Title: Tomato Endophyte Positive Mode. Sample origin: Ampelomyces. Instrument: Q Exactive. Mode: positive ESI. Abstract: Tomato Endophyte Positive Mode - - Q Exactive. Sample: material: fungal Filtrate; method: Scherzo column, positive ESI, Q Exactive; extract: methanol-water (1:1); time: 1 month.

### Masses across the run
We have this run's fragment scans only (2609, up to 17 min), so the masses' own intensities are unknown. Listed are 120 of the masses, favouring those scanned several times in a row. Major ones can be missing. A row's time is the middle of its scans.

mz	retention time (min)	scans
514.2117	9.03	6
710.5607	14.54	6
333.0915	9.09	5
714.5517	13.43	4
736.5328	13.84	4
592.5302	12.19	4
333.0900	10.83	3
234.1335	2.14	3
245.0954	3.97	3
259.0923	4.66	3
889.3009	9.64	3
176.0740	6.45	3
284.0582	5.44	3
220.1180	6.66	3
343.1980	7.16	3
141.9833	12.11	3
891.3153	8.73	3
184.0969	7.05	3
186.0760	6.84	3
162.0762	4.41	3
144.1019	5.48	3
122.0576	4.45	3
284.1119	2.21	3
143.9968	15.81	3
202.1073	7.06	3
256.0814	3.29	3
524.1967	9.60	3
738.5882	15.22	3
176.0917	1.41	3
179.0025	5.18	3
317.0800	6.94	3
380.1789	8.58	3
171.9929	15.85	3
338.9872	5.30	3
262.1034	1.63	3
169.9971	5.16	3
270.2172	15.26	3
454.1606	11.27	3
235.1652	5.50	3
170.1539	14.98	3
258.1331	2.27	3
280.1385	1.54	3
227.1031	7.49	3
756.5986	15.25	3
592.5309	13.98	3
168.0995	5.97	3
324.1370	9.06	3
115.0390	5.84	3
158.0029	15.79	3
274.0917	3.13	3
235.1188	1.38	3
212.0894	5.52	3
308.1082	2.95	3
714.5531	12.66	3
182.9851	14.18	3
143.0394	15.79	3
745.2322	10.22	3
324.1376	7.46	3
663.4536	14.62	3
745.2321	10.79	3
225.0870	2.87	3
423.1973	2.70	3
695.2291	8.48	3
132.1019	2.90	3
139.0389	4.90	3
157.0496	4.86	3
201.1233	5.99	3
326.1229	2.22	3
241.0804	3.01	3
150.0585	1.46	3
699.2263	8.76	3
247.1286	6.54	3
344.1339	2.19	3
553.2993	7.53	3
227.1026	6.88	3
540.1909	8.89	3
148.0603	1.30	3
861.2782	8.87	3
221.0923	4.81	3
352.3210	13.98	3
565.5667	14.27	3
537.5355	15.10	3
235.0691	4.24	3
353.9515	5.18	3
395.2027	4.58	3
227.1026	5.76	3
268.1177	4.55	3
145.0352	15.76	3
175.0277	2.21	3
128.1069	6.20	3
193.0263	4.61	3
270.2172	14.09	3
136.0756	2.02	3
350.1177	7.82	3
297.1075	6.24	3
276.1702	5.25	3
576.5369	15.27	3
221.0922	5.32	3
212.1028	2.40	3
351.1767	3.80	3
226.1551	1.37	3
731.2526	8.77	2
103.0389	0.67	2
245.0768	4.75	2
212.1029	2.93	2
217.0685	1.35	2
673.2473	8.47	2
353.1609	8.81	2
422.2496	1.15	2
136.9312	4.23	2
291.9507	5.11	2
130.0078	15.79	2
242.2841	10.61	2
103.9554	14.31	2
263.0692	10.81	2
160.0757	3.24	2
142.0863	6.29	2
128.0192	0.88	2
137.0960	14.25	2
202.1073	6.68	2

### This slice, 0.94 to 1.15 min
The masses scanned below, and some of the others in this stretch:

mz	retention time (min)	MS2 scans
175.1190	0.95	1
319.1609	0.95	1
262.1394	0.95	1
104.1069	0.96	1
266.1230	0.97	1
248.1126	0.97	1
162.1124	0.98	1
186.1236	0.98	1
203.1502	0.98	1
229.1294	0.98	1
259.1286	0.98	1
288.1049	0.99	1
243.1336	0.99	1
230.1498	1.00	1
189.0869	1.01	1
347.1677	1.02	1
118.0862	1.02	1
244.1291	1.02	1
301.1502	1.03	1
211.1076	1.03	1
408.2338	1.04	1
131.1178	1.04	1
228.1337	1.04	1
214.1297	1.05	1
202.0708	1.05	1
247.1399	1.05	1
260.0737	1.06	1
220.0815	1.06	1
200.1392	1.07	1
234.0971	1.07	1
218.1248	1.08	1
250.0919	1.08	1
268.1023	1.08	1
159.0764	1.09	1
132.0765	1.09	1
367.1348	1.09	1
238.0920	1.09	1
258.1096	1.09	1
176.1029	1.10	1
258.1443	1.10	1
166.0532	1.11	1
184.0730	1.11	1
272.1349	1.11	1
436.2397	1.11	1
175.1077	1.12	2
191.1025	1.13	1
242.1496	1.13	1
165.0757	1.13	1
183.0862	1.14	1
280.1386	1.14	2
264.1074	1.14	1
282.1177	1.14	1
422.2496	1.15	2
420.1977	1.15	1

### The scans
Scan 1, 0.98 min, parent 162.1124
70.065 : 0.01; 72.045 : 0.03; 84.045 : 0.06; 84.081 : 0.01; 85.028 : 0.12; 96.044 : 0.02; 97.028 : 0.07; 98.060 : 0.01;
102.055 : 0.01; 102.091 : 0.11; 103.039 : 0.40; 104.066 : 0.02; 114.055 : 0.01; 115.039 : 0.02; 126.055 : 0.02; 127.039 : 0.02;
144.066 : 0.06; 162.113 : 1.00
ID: The ion is C7H16NO3+.
Assigned peaks:
- 72.045 = C3H6NO+ (loss of C4H10O2)
- 84.045 = C4H6NO+
- 85.028 = C4H5O2+
- 96.044 = C5H6NO+
- 102.091 = C5H12NO+ (loss of C2H4O2)
- 103.039 = C4H7O3+ (loss of C3H9N)
- 162.113 = C7H16NO3+ (precursor)

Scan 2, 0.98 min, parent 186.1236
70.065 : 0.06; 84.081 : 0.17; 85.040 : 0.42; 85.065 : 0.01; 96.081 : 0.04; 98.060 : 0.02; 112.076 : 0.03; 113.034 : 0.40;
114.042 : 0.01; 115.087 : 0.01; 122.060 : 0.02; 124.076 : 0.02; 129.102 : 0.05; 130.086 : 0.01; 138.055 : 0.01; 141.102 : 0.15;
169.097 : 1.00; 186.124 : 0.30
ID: The ion is C8H16N3O2+.
Ranked candidates for C8H15N3O2 [M+H]+:
- NCCCCC1NC(=O)CNC1=O: 34%
- other: 66%
Assigned peaks:
- 70.065 = C4H8N+
- 84.081 = C5H10N+
- 85.040 = C3H5N2O+
- 113.034 = C4H5N2O2+ (loss of C4H11N)
- 129.102 = C6H13N2O+ (loss of C2H3NO)
- 141.102 = C7H13N2O+ (loss of CH3NO)
- 169.097 = C8H13N2O2+ (loss of NH3)
- 186.124 = C8H16N3O2+ (precursor)

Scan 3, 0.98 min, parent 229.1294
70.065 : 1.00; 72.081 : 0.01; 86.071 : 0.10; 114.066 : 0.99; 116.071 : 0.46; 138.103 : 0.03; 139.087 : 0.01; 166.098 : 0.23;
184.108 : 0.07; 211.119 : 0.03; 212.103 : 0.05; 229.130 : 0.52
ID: Level 2: N(delta)-(5-Methyl-4-oxo-2-imidazolin-2-yl)ornithine | C9H16N4O3 | [M+H]+ | OC(=O)C(N)CCCNC1=NC(C)C(=O)N1 The isomer Cc1[nH]c(NCCCC(N)C(=O)O)nc1O fits about as well.
Assigned peaks:
- 70.065 = C4H8N+
- 86.071 = C3H8N3+
- 114.066 = C4H8N3O+
- 116.071 = C5H10NO2+
- 166.098 = C8H12N3O+ (loss of CH5NO2)
- 184.108 = C8H14N3O2+ (loss of CH3NO)
- 211.119 = C9H15N4O2+ (loss of H2O)
- 212.103 = C9H14N3O3+ (loss of NH3)
- 229.130 = C9H17N4O3+ (precursor)

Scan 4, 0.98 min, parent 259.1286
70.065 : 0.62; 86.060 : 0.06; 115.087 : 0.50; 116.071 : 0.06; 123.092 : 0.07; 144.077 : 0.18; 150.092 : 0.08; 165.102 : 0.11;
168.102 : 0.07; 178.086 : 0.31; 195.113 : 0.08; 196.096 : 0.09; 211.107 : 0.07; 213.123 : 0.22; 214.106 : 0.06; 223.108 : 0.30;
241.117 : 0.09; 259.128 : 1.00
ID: The ion is C11H19N2O5+.
Assigned peaks:
- 70.065 = C4H8N+
- 86.060 = C4H8NO+
- 115.087 = C5H11N2O+
- 116.071 = C5H10NO2+
- 123.092 = C7H11N2+
- 150.092 = C9H12NO+
- 165.102 = C9H13N2O+ (loss of C2H6O4)
- 168.102 = C9H14NO2+ (loss of C2H5NO3)
- 178.086 = C10H12NO2+
- 195.113 = C10H15N2O2+ (loss of CH2O2 + H2O)
- 196.096 = C10H14NO3+ (loss of CH5NO2)
- 211.107 = C10H15N2O3+ (loss of CH4O2)
- 213.123 = C10H17N2O3+ (loss of CH2O2)
- 223.108 = C11H15N2O3+ (loss of 2 H2O)
- 259.128 = C11H19N2O5+ (precursor)

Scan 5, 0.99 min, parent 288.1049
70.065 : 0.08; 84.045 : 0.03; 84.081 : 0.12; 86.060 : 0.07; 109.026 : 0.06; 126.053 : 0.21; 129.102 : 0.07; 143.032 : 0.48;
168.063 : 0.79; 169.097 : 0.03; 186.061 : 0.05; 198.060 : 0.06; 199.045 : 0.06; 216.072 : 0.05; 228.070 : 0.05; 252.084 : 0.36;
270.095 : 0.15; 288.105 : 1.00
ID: Ion C10H19NNaO7+, likely [M+Na]+ of C10H19NO7; structure open.
Ranked candidates for C10H19NO7 [M+Na]+:
- O=CC(NCCCC(=O)O)C(O)C(O)C(O)CO (in silico): 11%
- COC(=O)C(C)NC(C=O)C(O)C(O)C(O)CO (in silico): 4%
- other: 85%
Assigned peaks:
- 70.065 = C4H8N+
- 84.045 = C4H6NO+
- 84.081 = C5H10N+
- 86.060 = C4H8NO+
- 109.026 = C4H6NaO2+
- 126.053 = C4H9NNaO2+
- 143.032 = C4H8NaO4+
- 168.063 = C6H11NNaO3+
- 186.061 = C4H12NO7+
- 270.095 = C10H17NNaO6+ (loss of H2O)
- 288.105 = C10H19NNaO7+ (precursor)

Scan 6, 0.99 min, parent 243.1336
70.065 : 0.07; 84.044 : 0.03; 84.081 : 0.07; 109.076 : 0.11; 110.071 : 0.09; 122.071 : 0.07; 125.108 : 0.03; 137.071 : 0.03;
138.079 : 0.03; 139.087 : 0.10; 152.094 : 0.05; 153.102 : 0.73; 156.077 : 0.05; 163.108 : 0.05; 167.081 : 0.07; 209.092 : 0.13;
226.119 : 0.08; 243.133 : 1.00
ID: Ion formula probably C11H19N2O4+.
Assigned peaks:
- 70.065 = C4H8N+
- 84.081 = C5H10N+
- 109.076 = C6H9N2+
- 125.108 = C7H13N2+
- 137.071 = C7H9N2O+
- 139.087 = C7H11N2O+
- 153.102 = C8H13N2O+ (loss of C3H6O3)
- 163.108 = C6H15N2O3+ (loss of C5H4O)
- 167.081 = C8H11N2O2+ (loss of C3H8O2)
- 209.092 = C10H13N2O3+
- 243.133 = C11H19N2O4+ (precursor)

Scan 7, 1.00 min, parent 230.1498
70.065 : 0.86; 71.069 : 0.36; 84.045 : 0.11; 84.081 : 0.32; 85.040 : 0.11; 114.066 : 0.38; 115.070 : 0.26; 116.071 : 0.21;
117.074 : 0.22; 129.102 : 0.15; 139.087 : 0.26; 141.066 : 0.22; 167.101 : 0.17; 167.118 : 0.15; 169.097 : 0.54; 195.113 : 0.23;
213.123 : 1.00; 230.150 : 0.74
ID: Ion C10H20N3O3+, likely [M+H]+ of C10H19N3O3; structure open.
Ranked candidates for C10H19N3O3 [M+H]+:
- CC(O)C1NC(=O)C(CCCCN)NC1=O (in silico): 13%
- other: 87%
Assigned peaks:
- 70.065 = C4H8N+
- 84.045 = C4H6NO+
- 84.081 = C5H10N+
- 85.040 = C3H5N2O+
- 114.066 = C4H8N3O+
- 116.071 = C5H10NO2+
- 129.102 = C6H13N2O+
- 139.087 = C7H11N2O+ (loss of C3H9NO2)
- 141.066 = C6H9N2O2+ (loss of C4H11NO)
- 167.118 = C9H15N2O+ (loss of CH5NO2)
- 169.097 = C8H13N2O2+ (loss of C2H7NO)
- 195.113 = C10H15N2O2+ (loss of H2O + NH3)
- 213.123 = C10H17N2O3+ (loss of NH3)
- 230.150 = C10H20N3O3+ (precursor)

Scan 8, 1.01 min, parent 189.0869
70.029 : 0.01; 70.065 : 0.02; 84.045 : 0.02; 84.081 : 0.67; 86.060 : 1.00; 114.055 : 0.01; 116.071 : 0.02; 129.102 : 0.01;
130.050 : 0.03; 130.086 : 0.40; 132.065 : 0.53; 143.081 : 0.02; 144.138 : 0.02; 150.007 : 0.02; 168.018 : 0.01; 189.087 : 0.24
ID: Ion C7H13N2O4+, likely [M+H]+ of C7H12N2O4; structure open.
Ranked candidates for C7H12N2O4 [M+H]+:
- glycyl-hydroxyproline, NCC(=O)N1CC(O)CC1C(=O)O: 25%
- O=C(O)CNC(=O)C1CC(O)CN1: 5%
- other: 70%
Assigned peaks:
- 84.081 = C5H10N+
- 86.060 = C4H8NO+
- 130.086 = C6H12NO2+ (loss of CHNO2)
- 132.065 = C5H10NO3+ (loss of C2H3NO)
- 189.087 = C7H13N2O4+ (precursor)

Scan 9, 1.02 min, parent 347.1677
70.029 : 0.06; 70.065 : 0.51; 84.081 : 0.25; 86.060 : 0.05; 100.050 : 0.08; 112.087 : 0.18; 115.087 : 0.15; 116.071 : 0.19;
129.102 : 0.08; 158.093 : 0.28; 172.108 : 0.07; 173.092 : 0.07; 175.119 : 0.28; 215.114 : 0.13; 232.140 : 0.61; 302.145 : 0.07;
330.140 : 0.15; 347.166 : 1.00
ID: Ion C12H23N6O6+, likely [M+H]+ of C12H22N6O6; structure open.
Ranked candidates for C12H22N6O6 [M+H]+:
- Asp-Gly-Arg, NC(N)=NCCCC(NC(=O)CNC(=O)C(N)CC(=O)O)C(=O)O: 16%
- other: 84%
Assigned peaks:
- 70.029 = C3H4NO+
- 70.065 = C4H8N+
- 84.081 = C5H10N+
- 86.060 = C4H8NO+
- 100.050 = C3H6N3O+
- 112.087 = C5H10N3+
- 115.087 = C5H11N2O+
- 116.071 = C5H10NO2+
- 129.102 = C6H13N2O+
- 158.093 = C6H12N3O2+
- 172.108 = C7H14N3O2+
- 173.092 = C7H13N2O3+
- 175.119 = C6H15N4O2+
- 215.114 = C8H15N4O3+
- 232.140 = C8H18N5O3+
- 330.140 = C12H20N5O6+ (loss of NH3)
- 347.166 = C12H23N6O6+ (precursor)

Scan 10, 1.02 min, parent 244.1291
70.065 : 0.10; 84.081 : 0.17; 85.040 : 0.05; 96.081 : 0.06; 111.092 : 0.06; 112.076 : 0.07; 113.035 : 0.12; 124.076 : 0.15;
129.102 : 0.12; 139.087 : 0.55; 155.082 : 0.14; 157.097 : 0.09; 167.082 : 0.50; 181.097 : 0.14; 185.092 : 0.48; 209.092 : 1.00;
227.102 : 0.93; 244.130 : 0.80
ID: Ion formula probably C10H18N3O4+.
Assigned peaks:
- 70.065 = C4H8N+
- 84.081 = C5H10N+
- 85.040 = C3H5N2O+
- 96.081 = C6H10N+
- 111.092 = C6H11N2+
- 112.076 = C6H10NO+
- 113.035 = C4H5N2O2+
- 124.076 = C7H10NO+
- 129.102 = C6H13N2O+
- 139.087 = C7H11N2O+
- 155.082 = C7H11N2O2+ (loss of C3H7NO2)
- 157.097 = C7H13N2O2+ (loss of C3H5NO2)
- 167.082 = C8H11N2O2+ (loss of C2H7NO2)
- 181.097 = C9H13N2O2+ (loss of CH5NO2)
- 185.092 = C8H13N2O3+ (loss of C2H5NO)
- 209.092 = C10H13N2O3+ (loss of H2O + NH3)
- 227.102 = C10H15N2O4+ (loss of NH3)
- 244.130 = C10H18N3O4+ (precursor)

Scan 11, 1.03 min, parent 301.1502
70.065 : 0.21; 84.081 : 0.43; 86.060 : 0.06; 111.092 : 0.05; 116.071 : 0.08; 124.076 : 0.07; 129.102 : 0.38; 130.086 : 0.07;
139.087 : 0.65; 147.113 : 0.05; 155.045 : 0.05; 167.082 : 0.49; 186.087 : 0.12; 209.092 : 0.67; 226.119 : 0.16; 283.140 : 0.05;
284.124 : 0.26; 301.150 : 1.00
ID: The ion is C12H21N4O5+.
Assigned peaks:
- 70.065 = C4H8N+
- 84.081 = C5H10N+
- 86.060 = C4H8NO+
- 111.092 = C6H11N2+
- 116.071 = C5H10NO2+
- 124.076 = C7H10NO+
- 129.102 = C6H13N2O+
- 130.086 = C6H12NO2+
- 139.087 = C7H11N2O+
- 147.113 = C6H15N2O2+
- 155.045 = C6H7N2O3+
- 167.082 = C8H11N2O2+
- 186.087 = C7H12N3O3+
- 209.092 = C10H13N2O3+ (loss of C2H8N2O2)
- 226.119 = C10H16N3O3+ (loss of C2H5NO2)
- 283.140 = C12H19N4O4+ (loss of H2O)
- 284.124 = C12H18N3O5+ (loss of NH3)
- 301.150 = C12H21N4O5+ (precursor)

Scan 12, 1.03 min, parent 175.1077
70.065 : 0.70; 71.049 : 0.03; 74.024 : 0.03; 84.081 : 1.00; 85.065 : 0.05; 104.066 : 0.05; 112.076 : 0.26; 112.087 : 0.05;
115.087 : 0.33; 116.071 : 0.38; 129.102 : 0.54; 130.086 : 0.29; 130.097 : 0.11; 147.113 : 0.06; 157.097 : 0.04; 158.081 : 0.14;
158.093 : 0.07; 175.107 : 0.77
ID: Ion C7H15N2O3+, likely [M+H]+ of C7H14N2O3; structure open.
Assigned peaks:
- 70.065 = C4H8N+
- 84.081 = C5H10N+ (loss of C2H5NO3)
- 85.065 = C5H9O+ (loss of C2H6N2O2)
- 112.076 = C6H10NO+ (loss of CH5NO2)
- 115.087 = C5H11N2O+ (loss of C2H4O2)
- 116.071 = C5H10NO2+ (loss of C2H5NO)
- 129.102 = C6H13N2O+ (loss of CH2O2)
- 130.086 = C6H12NO2+ (loss of CH3NO)
- 147.113 = C6H15N2O2+ (loss of CO)
- 158.081 = C7H12NO3+ (loss of NH3)
- 175.107 = C7H15N2O3+ (precursor)

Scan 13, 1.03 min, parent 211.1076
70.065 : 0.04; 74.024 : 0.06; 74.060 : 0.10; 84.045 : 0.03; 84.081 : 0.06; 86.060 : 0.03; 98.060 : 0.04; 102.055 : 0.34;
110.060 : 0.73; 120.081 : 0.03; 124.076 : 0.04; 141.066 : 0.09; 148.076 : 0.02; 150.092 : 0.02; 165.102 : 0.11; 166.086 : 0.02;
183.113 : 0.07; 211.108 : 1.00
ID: The ion is C10H15N2O3+.
Assigned peaks:
- 70.065 = C4H8N+
- 74.024 = C2H4NO2+
- 74.060 = C3H8NO+
- 84.045 = C4H6NO+
- 84.081 = C5H10N+
- 86.060 = C4H8NO+
- 98.060 = C5H8NO+
- 102.055 = C4H8NO2+
- 110.060 = C6H8NO+
- 120.081 = C8H10N+ (loss of C2H5NO3)
- 124.076 = C7H10NO+ (loss of C3H5NO2)
- 141.066 = C6H9N2O2+ (loss of C4H6O)
- 165.102 = C9H13N2O+ (loss of CH2O2)
- 183.113 = C9H15N2O2+ (loss of CO)
- 211.108 = C10H15N2O3+ (precursor)

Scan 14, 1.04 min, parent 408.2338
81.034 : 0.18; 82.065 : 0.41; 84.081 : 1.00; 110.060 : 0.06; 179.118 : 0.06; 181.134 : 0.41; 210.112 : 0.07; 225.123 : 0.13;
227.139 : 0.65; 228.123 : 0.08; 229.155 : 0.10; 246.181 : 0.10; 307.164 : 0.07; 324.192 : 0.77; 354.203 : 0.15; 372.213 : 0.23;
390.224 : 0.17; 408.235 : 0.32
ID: Ion C17H34N3O8+, likely [M+H]+ of C17H33N3O8; structure open. Likely class: Carboxylic acids and derivatives.
Ranked candidates for C17H33N3O8 [M+H]+:
- CC(C)C(NC(=O)C(N)CCCCNCC(=O)C(O)C(O)C(O)CO)C(=O)O (in silico): 13%
- other: 87%
Assigned peaks:
- 81.034 = C5H5O+
- 82.065 = C5H8N+
- 84.081 = C5H10N+
- 110.060 = C6H8NO+
- 179.118 = C10H15N2O+
- 181.134 = C10H17N2O+
- 210.112 = C11H16NO3+
- 227.139 = C11H19N2O3+
- 228.123 = C11H18NO4+
- 229.155 = C11H21N2O3+
- 246.181 = C11H24N3O3+
- 307.164 = C16H23N2O4+
- 324.192 = C16H26N3O4+
- 354.203 = C17H28N3O5+ (loss of 3 H2O)
- 372.213 = C17H30N3O6+ (loss of 2 H2O)
- 390.224 = C17H32N3O7+ (loss of H2O)
- 408.235 = C17H34N3O8+ (precursor)

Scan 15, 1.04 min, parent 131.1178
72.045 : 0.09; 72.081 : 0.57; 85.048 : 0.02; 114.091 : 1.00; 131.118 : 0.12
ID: [M+H]+ of C6H14N2O: N-acetylputrescine, CC(=O)NCCCCN.
Ranked candidates for C6H14N2O [M+H]+:
- N-acetylputrescine, CC(=O)NCCCCN: 100%
- other: 0%
Assigned peaks:
- 72.045 = C3H6NO+ (loss of C3H9N)
- 72.081 = C4H10N+ (piece *CCCCN)
- 114.091 = C6H12NO+ (loss of NH3)
- 131.118 = C6H15N2O+ (precursor)

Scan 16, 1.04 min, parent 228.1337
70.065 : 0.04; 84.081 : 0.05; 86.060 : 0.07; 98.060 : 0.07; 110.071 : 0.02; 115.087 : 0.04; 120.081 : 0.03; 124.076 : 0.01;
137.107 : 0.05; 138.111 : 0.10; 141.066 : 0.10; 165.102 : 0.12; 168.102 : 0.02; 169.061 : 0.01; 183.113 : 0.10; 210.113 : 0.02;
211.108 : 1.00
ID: The ion is C10H18N3O3+.
Assigned peaks:
- 84.081 = C5H10N+
- 86.060 = C4H8NO+
- 98.060 = C5H8NO+
- 115.087 = C5H11N2O+
- 137.107 = C8H13N2+ (loss of C2H5NO3)
- 141.066 = C6H9N2O2+ (loss of C4H9NO)
- 165.102 = C9H13N2O+ (loss of CH5NO2)
- 183.113 = C9H15N2O2+ (loss of CH3NO)
- 211.108 = C10H15N2O3+ (loss of NH3)

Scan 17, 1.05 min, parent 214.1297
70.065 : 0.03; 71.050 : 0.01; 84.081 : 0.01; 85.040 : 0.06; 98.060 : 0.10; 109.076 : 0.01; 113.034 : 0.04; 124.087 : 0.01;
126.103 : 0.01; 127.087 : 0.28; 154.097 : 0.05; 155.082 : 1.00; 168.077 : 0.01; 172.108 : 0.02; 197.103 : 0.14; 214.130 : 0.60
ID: Ion C8H16N5O2+, likely [M+H]+ of C8H15N5O2; structure open.
Ranked candidates for C8H15N5O2 [M+H]+:
- 2-[3-[(2S)-3,6-dioxopiperazin-2-yl]propyl]guanidine, NC(N)=NCCCC1NC(=O)CNC1=O: 46%
- other: 54%
Assigned peaks:
- 85.040 = C3H5N2O+
- 98.060 = C5H8NO+
- 127.087 = C6H11N2O+ (loss of C2H5N3O)
- 154.097 = C7H12N3O+ (loss of CH4N2O)
- 155.082 = C7H11N2O2+ (loss of CH5N3)
- 197.103 = C8H13N4O2+ (loss of NH3)
- 214.130 = C8H16N5O2+ (precursor)

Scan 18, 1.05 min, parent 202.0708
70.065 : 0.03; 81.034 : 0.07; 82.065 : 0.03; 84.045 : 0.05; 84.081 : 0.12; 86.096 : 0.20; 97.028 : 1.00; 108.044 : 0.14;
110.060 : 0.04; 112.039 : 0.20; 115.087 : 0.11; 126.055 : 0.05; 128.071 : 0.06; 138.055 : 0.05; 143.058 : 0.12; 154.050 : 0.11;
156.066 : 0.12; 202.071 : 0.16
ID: The ion is C8H12NO5+.
Assigned peaks:
- 81.034 = C5H5O+
- 84.045 = C4H6NO+
- 84.081 = C5H10N+
- 86.096 = C5H12N+
- 97.028 = C5H5O2+
- 108.044 = C6H6NO+ (loss of C2H6O4)
- 110.060 = C6H8NO+ (loss of C2H4O4)
- 112.039 = C5H6NO2+ (loss of C3H6O3)
- 126.055 = C6H8NO2+ (loss of C2H4O3)
- 128.071 = C6H10NO2+ (loss of C2H2O3)
- 138.055 = C7H8NO2+ (loss of CH2O2 + H2O)
- 154.050 = C7H8NO3+ (loss of CH4O2)
- 156.066 = C7H10NO3+ (loss of CH2O2)
- 202.071 = C8H12NO5+ (precursor)

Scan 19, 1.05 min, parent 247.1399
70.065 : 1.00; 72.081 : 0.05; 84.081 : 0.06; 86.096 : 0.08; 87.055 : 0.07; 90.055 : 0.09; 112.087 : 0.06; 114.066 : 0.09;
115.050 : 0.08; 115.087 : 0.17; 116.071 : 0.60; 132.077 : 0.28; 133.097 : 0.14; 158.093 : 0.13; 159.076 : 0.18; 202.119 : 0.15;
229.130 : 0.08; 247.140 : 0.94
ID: Level 3: related to the [M+H]+ ion of Targinine, CN=C(N)NCCCC(N)C(=O)O, with +C2H2O2 (+58.0055 Da). That gives C9H18N4O4 ([M+H]+). Treat the relationship as a lead only.
Assigned peaks:
- 70.065 = C4H8N+
- 72.081 = C4H10N+
- 112.087 = C5H10N3+
- 115.050 = C4H7N2O2+
- 115.087 = C5H11N2O+
- 116.071 = C5H10NO2+
- 132.077 = C4H10N3O2+
- 133.097 = C5H13N2O2+
- 158.093 = C6H12N3O2+ (loss of C3H7NO2)
- 202.119 = C8H16N3O3+ (loss of CH3NO)
- 229.130 = C9H17N4O3+ (loss of H2O)
- 247.140 = C9H19N4O4+ (precursor)

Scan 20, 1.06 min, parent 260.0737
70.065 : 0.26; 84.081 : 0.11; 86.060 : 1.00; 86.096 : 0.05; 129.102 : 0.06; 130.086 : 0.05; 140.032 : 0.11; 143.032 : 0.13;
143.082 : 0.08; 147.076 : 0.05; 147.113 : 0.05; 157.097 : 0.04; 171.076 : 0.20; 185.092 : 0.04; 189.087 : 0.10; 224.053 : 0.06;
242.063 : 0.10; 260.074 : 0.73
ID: The ion is C8H15NNaO7+. This ion alone may not settle the call.
Assigned peaks:
- 70.065 = C4H8N+
- 84.081 = C5H10N+
- 86.060 = C4H8NO+
- 86.096 = C5H12N+
- 130.086 = C6H12NO2+
- 140.032 = C4H7NNaO3+
- 143.032 = C4H8NaO4+
- 242.063 = C8H13NNaO6+ (loss of H2O)
- 260.074 = C8H15NNaO7+ (precursor)

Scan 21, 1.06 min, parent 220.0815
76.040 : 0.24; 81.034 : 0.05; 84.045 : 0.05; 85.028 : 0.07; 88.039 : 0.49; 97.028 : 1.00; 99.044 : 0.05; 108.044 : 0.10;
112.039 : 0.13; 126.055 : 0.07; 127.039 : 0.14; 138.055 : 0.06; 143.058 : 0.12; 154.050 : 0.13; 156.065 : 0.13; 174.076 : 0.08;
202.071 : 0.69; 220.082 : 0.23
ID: The ion is C8H14NO6+.
Assigned peaks:
- 76.040 = C2H6NO2+
- 81.034 = C5H5O+
- 84.045 = C4H6NO+
- 85.028 = C4H5O2+
- 88.039 = C3H6NO2+
- 97.028 = C5H5O2+
- 99.044 = C5H7O2+
- 108.044 = C6H6NO+
- 112.039 = C5H6NO2+
- 126.055 = C6H8NO2+ (loss of C2H6O4)
- 127.039 = C6H7O3+ (loss of C2H7NO3)
- 138.055 = C7H8NO2+
- 154.050 = C7H8NO3+
- 156.065 = C7H10NO3+ (loss of CH2O2 + H2O)
- 174.076 = C7H12NO4+ (loss of CH2O2)
- 202.071 = C8H12NO5+ (loss of H2O)
- 220.082 = C8H14NO6+ (precursor)

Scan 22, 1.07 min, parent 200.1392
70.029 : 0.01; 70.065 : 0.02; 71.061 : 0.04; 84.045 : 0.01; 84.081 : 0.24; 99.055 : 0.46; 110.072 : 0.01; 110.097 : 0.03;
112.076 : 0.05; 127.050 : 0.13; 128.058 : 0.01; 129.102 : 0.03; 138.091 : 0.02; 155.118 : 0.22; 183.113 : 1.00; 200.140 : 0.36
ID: The ion is C9H18N3O2+. Likely class: Carboxylic acids and derivatives.
Ranked candidates for C9H17N3O2 [M+H]+:
- 3-(4-aminobutyl)-6-methylpiperazine-2,5-dione, CC1NC(=O)C(CCCCN)NC1=O: 27%
- other: 73%
Assigned peaks:
- 84.081 = C5H10N+
- 99.055 = C4H7N2O+
- 112.076 = C6H10NO+ (loss of C3H8N2O)
- 127.050 = C5H7N2O2+ (loss of C4H11N)
- 155.118 = C8H15N2O+ (loss of CH3NO)
- 183.113 = C9H15N2O2+ (loss of NH3)
- 200.140 = C9H18N3O2+ (precursor)

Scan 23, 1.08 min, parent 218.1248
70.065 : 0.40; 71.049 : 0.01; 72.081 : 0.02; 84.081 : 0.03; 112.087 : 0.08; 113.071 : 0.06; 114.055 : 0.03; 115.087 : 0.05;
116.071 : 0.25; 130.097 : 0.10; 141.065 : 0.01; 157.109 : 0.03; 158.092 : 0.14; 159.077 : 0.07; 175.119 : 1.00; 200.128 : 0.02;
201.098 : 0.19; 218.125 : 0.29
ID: Level 3: related to the [M+H]+ ion of Valylarginine, CC(C)C(N)C(=O)NC(CCCN=C(N)N)C(=O)O, with -C4H8 (-56.0626 Da). Ion C7H16N5O3+, neutral C7H15N5O3. The link is tentative.
Assigned peaks:
- 70.065 = C4H8N+
- 72.081 = C4H10N+
- 84.081 = C5H10N+
- 112.087 = C5H10N3+
- 113.071 = C5H9N2O+
- 115.087 = C5H11N2O+
- 116.071 = C5H10NO2+
- 130.097 = C5H12N3O+ (loss of C2H4N2O2)
- 141.065 = C6H9N2O2+ (loss of CH7N3O)
- 157.109 = C6H13N4O+ (loss of CH3NO2)
- 158.092 = C6H12N3O2+ (loss of CH4N2O)
- 159.077 = C6H11N2O3+ (loss of CH5N3)
- 175.119 = C6H15N4O2+ (loss of HNCO)
- 201.098 = C7H13N4O3+ (loss of NH3)
- 218.125 = C7H16N5O3+ (precursor)

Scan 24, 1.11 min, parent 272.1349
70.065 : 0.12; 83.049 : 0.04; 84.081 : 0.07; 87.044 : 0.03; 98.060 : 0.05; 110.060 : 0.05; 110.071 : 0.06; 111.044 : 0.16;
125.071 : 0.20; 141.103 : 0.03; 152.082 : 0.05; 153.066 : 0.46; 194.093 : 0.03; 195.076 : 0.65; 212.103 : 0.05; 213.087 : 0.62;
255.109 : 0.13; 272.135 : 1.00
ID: Ion C10H18N5O4+, likely [M+H]+ of C10H17N5O4; structure open. Likely class: Carboxylic acids and derivatives.
Ranked candidates for C10H17N5O4 [M+H]+:
- cyclo(L-arginyl-aspartyl), N=C(N)NCCCC1NC(=O)C(CC(=O)O)NC1=O: 30%
- other: 70%
Assigned peaks:
- 70.065 = C4H8N+
- 83.049 = C5H7O+
- 84.081 = C5H10N+
- 87.044 = C4H7O2+
- 98.060 = C5H8NO+
- 110.060 = C6H8NO+
- 110.071 = C5H8N3+
- 111.044 = C6H7O2+
- 125.071 = C6H9N2O+
- 141.103 = C7H13N2O+
- 152.082 = C7H10N3O+
- 153.066 = C7H9N2O2+
- 194.093 = C9H12N3O2+ (loss of CH6N2O2)
- 195.076 = C9H11N2O3+ (loss of CH7N3O)
- 212.103 = C9H14N3O3+ (loss of CH4N2O)
- 213.087 = C9H13N2O4+ (loss of CH5N3)
- 255.109 = C10H15N4O4+ (loss of NH3)
- 272.135 = C10H18N5O4+ (precursor)

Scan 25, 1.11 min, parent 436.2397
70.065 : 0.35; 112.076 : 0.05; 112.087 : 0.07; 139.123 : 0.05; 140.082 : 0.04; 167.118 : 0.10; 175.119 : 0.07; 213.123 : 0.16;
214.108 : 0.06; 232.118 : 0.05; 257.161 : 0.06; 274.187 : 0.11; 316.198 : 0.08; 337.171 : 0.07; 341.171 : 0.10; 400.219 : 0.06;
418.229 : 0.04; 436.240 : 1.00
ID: Tentative formulas, best first: C17H34N5O8+, score 0.61. The first would be C17H33N5O8 as [M+H]+. Under C17H34N5O8+: fragment formulas: 418.229 C17H32N5O7+, 400.219 C17H30N5O6+, 341.171 C16H25N2O6+, 337.171 C12H25N4O7+, 316.198 C13H26N5O4+, 274.187 C11H24N5O3+, 257.161 C11H21N4O3+, 232.118 C10H18NO5+, 214.108 C10H16NO4+, 213.123 C10H17N2O3+, 175.119 C6H15N4O2+, 167.118 C9H15N2O+, 140.082 C6H10N3O+, 139.123 C8H15N2+, 112.087 C5H10N3+, 112.076 C6H10NO+, 70.065 C4H8N+. Losses from the precursor: H2O to 418.229, 2 H2O to 400.219, C6H10O5 to 274.187.

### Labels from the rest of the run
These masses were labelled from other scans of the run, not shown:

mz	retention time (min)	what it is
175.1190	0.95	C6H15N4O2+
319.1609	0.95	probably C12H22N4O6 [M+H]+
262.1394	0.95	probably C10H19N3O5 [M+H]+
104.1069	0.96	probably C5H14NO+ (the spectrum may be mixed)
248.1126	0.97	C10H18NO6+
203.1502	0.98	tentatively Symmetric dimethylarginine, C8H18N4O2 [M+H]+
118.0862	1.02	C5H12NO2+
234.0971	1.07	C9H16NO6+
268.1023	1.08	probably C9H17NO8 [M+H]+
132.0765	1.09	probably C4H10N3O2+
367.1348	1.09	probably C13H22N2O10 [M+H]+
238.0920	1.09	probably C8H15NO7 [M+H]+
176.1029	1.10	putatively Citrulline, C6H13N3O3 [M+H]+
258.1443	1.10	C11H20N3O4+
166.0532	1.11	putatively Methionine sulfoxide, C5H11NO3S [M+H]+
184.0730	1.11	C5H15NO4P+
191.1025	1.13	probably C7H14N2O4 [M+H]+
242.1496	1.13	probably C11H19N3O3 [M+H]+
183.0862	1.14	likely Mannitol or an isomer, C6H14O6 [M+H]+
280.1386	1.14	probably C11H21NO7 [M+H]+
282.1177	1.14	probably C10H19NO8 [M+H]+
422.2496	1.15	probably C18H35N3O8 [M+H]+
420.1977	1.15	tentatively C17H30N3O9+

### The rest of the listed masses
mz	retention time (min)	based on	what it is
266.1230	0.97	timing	probably [M+H]+ of the molecule that gives 288.1049 (C10H19NO7)
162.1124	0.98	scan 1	C7H16NO3+
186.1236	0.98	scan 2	C8H16N3O2+
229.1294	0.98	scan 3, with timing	putatively N(delta)-(5-Methyl-4-oxo-2-imidazolin-2-yl)ornithine or an isomer, C9H16N4O3 [M+H]+, though it may just be [M+H-H2O]+ of the molecule that gives 247.1399 (C9H18N4O4)
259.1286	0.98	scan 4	C11H19N2O5+
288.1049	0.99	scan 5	probably C10H19NO7 [M+Na]+
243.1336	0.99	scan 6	tentatively C11H19N2O4+
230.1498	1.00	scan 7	probably C10H19N3O3 [M+H]+
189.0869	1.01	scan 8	probably C7H12N2O4 [M+H]+
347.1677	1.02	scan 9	probably C12H22N6O6 [M+H]+
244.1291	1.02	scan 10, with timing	probably [M+H-H2O]+ of the molecule that gives 262.1394 (C10H19N3O5)
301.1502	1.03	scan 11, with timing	probably [M+H-H2O]+ of the molecule that gives 319.1609 (C12H22N4O6)
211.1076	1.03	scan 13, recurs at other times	C10H15N2O3+ (perhaps background, or a peak's tail)
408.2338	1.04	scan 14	probably C17H33N3O8 [M+H]+
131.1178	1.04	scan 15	N-acetylputrescine, C6H14N2O [M+H]+
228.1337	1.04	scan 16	C10H18N3O3+
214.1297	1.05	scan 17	probably C8H15N5O2 [M+H]+
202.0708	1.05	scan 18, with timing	probably [M+H-2H2O]+ of the molecule that gives 238.0920 (C8H15NO7)
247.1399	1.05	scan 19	probably C9H18N4O4 [M+H]+
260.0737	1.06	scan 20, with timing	probably [M+Na]+ of the molecule that gives 238.0920 (C8H15NO7)
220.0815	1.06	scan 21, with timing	probably [M+H-H2O]+ of the molecule that gives 238.0920 (C8H15NO7)
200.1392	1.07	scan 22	C9H18N3O2+
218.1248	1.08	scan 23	probably C7H15N5O3 [M+H]+
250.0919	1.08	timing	probably [M+H-H2O]+ of the molecule that gives 268.1023 (C9H17NO8)
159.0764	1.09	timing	probably [M+H-NH3]+ of the molecule that gives 176.1029 (putatively Citrulline)
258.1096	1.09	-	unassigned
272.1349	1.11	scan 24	probably C10H17N5O4 [M+H]+
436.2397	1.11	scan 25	unassigned
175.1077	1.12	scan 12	probably C7H14N2O3 [M+H]+
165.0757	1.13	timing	probably [M+H-H2O]+ of the molecule that gives 183.0862 (likely Mannitol or an isomer)
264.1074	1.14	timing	probably [M+H-H2O]+ of the molecule that gives 282.1177 (C10H19NO8)

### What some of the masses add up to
- At 0.95 min, 2 masses probably come from one molecule, C12H22N4O6: 319.1609 [M+H]+ and 301.1502 [M+H-H2O]+.
- At 0.95 min, 2 masses probably come from one molecule, C10H19N3O5: 262.1394 [M+H]+ and 244.1291 [M+H-H2O]+.
- At 0.99 min, 2 masses probably come from one molecule, C10H19NO7: 288.1049 [M+Na]+ and 266.1230 [M+H]+.
- At 1.08 min, 2 masses probably come from one molecule, C9H17NO8: 268.1023 [M+H]+ and 250.0919 [M+H-H2O]+.
- At 1.09 min, 4 masses probably come from one molecule, C8H15NO7: 238.0920 [M+H]+, 260.0737 [M+Na]+, 220.0815 [M+H-H2O]+ and 202.0708 [M+H-2H2O]+.
- At 1.10 min, 2 masses probably come from one molecule, putatively Citrulline (C6H13N3O3): 176.1029 [M+H]+ and 159.0764 [M+H-NH3]+.
- At 1.14 min, 2 masses probably come from one molecule, likely Mannitol or an isomer (C6H14O6): 183.0862 [M+H]+ and 165.0757 [M+H-H2O]+.
- At 1.14 min, 2 masses probably come from one molecule, C10H19NO8: 282.1177 [M+H]+ and 264.1074 [M+H-H2O]+.